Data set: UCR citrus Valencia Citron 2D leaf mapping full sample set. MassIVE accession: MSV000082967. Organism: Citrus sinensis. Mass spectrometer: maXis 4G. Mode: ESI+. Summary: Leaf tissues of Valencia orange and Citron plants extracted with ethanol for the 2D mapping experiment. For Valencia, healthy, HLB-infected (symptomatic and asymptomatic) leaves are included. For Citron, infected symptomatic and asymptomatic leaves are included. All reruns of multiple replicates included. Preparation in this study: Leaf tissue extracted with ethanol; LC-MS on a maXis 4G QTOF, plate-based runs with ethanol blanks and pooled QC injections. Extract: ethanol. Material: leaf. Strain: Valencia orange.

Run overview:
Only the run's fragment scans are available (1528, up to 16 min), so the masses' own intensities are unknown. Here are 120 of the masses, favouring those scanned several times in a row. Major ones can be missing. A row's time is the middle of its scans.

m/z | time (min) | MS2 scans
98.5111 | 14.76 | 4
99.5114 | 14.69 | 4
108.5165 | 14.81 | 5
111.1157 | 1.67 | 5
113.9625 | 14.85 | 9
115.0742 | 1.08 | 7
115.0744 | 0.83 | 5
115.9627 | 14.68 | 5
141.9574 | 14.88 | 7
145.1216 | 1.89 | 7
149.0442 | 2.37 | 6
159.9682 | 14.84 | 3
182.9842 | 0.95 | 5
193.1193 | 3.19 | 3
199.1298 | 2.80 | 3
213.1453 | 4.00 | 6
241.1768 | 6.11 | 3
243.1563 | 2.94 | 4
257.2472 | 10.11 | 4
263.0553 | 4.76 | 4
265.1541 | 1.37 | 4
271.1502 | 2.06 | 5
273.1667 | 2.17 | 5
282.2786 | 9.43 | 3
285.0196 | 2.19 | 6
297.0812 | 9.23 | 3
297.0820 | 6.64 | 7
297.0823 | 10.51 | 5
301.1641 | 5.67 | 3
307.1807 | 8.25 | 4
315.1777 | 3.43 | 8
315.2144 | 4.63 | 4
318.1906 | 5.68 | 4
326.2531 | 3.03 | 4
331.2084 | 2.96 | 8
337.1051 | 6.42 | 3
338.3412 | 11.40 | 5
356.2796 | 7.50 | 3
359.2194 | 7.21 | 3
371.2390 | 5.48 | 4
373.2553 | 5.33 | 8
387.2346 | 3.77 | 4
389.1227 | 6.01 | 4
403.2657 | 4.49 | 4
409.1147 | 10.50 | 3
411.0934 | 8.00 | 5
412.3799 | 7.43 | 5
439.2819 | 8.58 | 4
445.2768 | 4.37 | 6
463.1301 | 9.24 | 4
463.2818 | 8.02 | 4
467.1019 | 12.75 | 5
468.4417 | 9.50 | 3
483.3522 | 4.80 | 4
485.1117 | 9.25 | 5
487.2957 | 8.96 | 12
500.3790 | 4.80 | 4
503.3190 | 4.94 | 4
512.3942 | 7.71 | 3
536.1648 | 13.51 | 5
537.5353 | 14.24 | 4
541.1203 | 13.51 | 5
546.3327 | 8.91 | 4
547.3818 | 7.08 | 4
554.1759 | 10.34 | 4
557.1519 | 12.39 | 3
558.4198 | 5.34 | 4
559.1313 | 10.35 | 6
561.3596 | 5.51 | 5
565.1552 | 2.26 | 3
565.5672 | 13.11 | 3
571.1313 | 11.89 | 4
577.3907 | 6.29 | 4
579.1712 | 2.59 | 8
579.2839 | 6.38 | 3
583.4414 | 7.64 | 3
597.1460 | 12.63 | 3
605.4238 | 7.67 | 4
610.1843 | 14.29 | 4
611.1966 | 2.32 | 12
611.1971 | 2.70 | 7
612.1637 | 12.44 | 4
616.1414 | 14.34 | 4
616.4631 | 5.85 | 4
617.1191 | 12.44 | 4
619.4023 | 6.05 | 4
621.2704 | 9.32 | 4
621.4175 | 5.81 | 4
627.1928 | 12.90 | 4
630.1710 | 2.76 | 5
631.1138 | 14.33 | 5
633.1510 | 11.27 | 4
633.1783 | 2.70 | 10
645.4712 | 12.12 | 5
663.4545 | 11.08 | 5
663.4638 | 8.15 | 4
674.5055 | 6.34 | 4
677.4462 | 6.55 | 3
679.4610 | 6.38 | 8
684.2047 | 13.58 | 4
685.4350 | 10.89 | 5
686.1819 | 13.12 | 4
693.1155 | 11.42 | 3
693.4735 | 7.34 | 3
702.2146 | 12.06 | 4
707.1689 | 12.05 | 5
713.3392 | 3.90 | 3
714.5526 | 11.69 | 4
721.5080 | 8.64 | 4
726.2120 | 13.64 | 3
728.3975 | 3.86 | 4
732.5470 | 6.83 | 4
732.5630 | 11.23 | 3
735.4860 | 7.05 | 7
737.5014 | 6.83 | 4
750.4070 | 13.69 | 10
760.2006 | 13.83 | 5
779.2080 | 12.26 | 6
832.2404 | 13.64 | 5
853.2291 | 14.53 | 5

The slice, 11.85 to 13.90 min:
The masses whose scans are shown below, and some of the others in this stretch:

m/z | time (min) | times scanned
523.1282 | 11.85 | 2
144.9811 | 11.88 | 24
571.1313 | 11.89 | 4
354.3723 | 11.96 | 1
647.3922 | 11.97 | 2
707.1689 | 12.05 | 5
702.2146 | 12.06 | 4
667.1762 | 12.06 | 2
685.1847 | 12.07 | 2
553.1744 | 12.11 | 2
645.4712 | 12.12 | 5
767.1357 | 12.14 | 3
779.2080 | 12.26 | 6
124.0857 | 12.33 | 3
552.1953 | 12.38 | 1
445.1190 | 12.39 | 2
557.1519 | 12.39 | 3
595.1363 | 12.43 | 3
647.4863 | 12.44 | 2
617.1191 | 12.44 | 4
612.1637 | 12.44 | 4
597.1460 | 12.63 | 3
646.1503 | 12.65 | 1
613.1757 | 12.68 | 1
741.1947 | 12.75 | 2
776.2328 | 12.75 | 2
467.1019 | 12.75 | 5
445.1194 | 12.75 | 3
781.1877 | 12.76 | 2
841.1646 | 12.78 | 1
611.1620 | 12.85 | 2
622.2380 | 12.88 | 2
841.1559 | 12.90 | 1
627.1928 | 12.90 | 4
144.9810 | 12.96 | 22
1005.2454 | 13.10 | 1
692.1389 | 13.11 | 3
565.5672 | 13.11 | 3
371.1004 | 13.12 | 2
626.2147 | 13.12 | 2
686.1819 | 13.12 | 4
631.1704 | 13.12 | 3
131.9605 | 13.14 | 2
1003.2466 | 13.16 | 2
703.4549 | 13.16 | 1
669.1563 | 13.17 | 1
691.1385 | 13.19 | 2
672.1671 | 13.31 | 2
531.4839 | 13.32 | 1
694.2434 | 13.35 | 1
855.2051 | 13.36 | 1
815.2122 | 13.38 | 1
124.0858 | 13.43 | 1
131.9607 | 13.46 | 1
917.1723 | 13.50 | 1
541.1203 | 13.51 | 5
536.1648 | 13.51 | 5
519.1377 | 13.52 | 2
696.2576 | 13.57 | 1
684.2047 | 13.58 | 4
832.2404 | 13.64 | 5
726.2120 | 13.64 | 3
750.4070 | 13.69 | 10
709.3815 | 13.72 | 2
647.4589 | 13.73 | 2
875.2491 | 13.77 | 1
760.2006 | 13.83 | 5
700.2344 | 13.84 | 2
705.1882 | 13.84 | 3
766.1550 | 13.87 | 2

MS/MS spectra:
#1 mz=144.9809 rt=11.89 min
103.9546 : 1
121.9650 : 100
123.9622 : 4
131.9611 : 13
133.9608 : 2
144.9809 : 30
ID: Reads as inorganic or metal-containing ion. Estimated probability 0.80.

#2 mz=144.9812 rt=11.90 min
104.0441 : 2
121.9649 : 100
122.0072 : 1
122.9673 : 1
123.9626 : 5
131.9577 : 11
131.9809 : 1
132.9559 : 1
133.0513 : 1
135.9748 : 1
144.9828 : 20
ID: Reads as inorganic or metal-containing ion. Estimated probability 0.80.

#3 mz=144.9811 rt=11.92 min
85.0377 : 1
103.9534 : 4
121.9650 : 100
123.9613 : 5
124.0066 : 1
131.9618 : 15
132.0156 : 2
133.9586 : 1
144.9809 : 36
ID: Reads as inorganic or metal-containing ion. Estimated probability 0.80.

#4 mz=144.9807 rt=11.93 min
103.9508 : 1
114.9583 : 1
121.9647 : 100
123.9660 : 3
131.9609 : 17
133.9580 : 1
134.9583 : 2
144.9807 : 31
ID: Best ion formula, uncertain: C2H7ClO3P+. A better scan would help confirm this. Some main peaks are unassigned, so the spectrum may be mixed.

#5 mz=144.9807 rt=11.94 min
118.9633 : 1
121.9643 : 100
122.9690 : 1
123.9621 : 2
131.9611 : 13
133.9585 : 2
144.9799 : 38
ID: Best ion formula, uncertain: C2H7ClO3P+. A better scan would help confirm this. Some main peaks are unassigned, so the spectrum may be mixed.

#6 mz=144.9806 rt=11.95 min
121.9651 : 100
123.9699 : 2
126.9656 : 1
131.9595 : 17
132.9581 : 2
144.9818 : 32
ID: Best ion formula, uncertain: C2H7ClO3P+. A better scan would help confirm this. Some main peaks are unassigned, so the spectrum may be mixed.

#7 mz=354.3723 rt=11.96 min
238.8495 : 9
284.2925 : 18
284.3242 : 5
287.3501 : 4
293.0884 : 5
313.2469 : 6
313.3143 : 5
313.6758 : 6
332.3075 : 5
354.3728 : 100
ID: Best ion formula, uncertain: C23H48NO+.

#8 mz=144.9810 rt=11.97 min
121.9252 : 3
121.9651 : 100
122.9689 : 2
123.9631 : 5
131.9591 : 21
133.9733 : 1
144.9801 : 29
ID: Reads as inorganic or metal-containing ion. Estimated probability 0.80.

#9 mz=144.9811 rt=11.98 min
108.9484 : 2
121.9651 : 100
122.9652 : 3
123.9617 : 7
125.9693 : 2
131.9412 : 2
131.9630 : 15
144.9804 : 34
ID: Reads as inorganic or metal-containing ion. Estimated probability 0.80.

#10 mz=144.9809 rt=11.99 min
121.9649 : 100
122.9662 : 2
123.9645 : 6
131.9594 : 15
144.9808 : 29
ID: Reads as inorganic or metal-containing ion. Estimated probability 0.80.

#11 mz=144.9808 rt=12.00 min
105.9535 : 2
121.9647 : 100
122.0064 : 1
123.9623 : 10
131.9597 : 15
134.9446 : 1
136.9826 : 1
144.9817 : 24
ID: Reads as inorganic or metal-containing ion. Estimated probability 0.80.

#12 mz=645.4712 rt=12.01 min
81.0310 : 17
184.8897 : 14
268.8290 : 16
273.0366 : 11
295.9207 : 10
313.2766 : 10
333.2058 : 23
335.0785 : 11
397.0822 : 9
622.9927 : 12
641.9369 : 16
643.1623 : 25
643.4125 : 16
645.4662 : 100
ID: Best ion formula, uncertain: C39H65O7+.

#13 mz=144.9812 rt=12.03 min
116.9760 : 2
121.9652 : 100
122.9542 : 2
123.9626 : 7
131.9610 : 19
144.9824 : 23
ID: Reads as inorganic or metal-containing ion. Estimated probability 0.80.

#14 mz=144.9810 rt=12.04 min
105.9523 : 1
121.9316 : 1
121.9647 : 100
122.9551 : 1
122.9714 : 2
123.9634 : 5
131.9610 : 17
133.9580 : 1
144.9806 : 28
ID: Reads as inorganic or metal-containing ion. Estimated probability 0.80.

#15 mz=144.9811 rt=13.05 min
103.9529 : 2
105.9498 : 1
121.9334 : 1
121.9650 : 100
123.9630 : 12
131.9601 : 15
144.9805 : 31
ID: Reads as inorganic or metal-containing ion. Estimated probability 0.80.

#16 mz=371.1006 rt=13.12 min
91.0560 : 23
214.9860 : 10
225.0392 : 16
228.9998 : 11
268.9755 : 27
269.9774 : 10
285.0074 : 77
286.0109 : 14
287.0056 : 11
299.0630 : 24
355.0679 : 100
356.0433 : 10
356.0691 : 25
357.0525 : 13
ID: Reads as siloxane background ion. Estimated probability 0.95.

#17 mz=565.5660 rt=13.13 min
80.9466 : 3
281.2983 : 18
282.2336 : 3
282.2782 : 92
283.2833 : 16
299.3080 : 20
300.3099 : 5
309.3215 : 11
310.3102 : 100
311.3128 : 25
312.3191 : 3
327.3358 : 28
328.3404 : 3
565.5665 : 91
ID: Likely N-[2-(hexadecanoylamino)ethyl]octadecanamide, CCCCCCCCCCCCCCCCCC(=O)NCCNC(=O)CCCCCCCCCCCCCCC or a close isomer (C36H72N2O2, [M+H]+). Estimated probability 0.74. Class: Fatty Acyls. A better scan would help confirm this.
Peak assignments:
  m/z 282.2782 C18H36NO+
  m/z 310.3102 C20H40NO+
  m/z 327.3358 C20H43N2O+
  m/z 565.5665 C36H73N2O2+ (precursor)

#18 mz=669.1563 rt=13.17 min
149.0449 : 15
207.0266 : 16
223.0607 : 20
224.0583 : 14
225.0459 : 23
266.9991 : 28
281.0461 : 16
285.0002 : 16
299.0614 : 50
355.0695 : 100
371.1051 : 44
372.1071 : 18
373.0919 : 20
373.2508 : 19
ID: Reads as siloxane background ion. A better scan would help confirm this. Estimated probability 0.93.

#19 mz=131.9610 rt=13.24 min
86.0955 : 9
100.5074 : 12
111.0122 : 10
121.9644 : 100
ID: Reads as inorganic or metal-containing ion. A better scan would help confirm this. Estimated probability 0.75.

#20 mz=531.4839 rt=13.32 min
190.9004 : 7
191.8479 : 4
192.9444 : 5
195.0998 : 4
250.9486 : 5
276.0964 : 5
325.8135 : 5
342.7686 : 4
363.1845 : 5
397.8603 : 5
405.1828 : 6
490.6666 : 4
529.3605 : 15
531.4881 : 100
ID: The ion is C32H64N2NaO2+. Another ion of the same compound would help confirm this.

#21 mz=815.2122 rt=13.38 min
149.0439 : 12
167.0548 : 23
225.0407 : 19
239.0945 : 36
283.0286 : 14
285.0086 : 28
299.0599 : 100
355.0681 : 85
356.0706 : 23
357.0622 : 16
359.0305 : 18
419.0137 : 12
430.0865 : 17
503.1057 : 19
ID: Reads as siloxane background ion. A better scan would help confirm this. Estimated probability 0.93.

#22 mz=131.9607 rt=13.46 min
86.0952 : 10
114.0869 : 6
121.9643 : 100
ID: Reads as inorganic or metal-containing ion. A better scan would help confirm this. Estimated probability 0.74.

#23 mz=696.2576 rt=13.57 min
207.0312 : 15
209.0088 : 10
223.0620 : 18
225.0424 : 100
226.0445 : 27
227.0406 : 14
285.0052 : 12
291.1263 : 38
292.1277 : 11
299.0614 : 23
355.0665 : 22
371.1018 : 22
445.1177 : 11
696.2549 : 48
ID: Reads as siloxane background ion. Estimated probability 0.95.

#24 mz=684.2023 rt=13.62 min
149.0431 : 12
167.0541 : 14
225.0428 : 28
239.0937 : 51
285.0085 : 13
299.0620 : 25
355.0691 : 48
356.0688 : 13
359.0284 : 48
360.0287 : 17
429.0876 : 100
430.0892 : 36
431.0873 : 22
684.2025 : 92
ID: Reads as siloxane background ion. Estimated probability 0.95.

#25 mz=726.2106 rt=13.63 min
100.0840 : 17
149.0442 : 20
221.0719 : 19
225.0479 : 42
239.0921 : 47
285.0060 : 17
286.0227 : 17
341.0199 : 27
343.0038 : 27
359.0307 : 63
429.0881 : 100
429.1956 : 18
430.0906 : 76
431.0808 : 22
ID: Reads as siloxane background ion. A better scan would help confirm this. Estimated probability 0.93.

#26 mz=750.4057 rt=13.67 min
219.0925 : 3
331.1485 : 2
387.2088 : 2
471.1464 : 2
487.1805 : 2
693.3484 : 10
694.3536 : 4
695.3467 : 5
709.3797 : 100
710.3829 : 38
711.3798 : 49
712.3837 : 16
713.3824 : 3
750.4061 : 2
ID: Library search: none. Candidate ion formulas, none certain: C39H60NO13+, score 0.22.

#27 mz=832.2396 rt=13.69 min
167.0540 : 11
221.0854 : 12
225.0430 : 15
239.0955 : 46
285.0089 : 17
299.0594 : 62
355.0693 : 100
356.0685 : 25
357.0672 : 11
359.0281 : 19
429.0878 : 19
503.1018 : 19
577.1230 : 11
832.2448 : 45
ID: Reads as siloxane background ion. Estimated probability 0.95.

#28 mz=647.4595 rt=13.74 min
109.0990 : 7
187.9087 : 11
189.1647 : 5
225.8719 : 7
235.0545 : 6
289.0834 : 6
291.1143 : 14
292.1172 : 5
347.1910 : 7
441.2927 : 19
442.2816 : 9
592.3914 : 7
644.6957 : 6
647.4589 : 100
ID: Best ion formula, uncertain: C42H64O3P+. A better scan would help confirm this.

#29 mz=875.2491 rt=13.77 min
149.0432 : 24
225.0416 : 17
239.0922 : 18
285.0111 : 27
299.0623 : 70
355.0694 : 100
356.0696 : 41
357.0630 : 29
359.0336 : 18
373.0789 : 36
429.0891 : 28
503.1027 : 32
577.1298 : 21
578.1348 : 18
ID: Reads as siloxane background ion. Estimated probability 0.95.

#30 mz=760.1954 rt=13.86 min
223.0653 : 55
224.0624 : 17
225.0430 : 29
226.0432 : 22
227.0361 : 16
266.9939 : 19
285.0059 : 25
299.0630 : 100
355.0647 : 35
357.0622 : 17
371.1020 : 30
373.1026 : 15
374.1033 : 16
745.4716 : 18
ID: Reads as siloxane background ion. A better scan would help confirm this. Estimated probability 0.93.

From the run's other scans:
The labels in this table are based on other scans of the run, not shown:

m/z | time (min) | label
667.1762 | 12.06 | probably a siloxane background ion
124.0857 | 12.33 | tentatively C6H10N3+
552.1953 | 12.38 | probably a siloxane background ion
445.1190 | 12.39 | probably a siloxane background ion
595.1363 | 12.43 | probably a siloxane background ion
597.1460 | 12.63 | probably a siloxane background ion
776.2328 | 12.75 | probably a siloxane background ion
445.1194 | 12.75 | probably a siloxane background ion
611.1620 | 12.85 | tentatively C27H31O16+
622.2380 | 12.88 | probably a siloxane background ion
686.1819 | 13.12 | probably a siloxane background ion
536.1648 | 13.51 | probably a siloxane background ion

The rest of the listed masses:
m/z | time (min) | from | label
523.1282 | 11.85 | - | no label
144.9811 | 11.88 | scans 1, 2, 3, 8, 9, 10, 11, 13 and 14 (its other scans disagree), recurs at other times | probably an inorganic or metal-containing ion (perhaps background, or a peak's tail)
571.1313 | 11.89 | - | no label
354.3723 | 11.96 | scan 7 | tentatively C23H48NO+
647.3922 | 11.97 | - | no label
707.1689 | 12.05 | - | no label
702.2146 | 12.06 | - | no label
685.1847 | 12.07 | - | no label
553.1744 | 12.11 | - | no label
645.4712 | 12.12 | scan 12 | tentatively C39H65O7+
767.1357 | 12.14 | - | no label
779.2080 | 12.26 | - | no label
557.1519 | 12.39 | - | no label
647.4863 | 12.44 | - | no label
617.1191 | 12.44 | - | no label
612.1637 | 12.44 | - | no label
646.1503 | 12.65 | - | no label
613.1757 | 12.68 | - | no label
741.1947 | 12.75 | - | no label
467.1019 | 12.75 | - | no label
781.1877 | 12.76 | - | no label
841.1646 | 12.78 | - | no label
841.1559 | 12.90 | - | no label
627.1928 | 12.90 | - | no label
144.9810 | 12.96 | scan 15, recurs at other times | probably an inorganic or metal-containing ion (perhaps background, or a peak's tail)
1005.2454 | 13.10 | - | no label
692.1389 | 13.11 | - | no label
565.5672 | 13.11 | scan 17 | likely N-[2-(hexadecanoylamino)ethyl]octadecanamide or an isomer, C36H72N2O2 [M+H]+, usually a lab contaminant
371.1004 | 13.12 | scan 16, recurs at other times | probably a siloxane background ion (perhaps background, or a peak's tail)
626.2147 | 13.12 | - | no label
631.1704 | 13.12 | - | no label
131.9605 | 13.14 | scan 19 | probably an inorganic or metal-containing ion
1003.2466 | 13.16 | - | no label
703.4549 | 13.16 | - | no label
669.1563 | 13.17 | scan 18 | probably a siloxane background ion
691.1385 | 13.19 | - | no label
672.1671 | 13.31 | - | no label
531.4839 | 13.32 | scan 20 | probably C32H64N2NaO2+
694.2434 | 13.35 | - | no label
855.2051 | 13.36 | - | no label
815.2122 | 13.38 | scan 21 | probably a siloxane background ion
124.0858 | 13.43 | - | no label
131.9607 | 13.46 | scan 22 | probably an inorganic or metal-containing ion
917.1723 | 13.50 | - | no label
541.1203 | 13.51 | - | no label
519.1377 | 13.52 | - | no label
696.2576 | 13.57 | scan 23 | probably a siloxane background ion
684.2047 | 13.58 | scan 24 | probably a siloxane background ion
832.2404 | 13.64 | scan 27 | probably a siloxane background ion
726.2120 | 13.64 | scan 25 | probably a siloxane background ion
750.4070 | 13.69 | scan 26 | no label
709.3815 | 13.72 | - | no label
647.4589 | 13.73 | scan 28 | tentatively C42H64O3P+
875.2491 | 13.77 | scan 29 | probably a siloxane background ion
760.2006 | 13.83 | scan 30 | probably a siloxane background ion
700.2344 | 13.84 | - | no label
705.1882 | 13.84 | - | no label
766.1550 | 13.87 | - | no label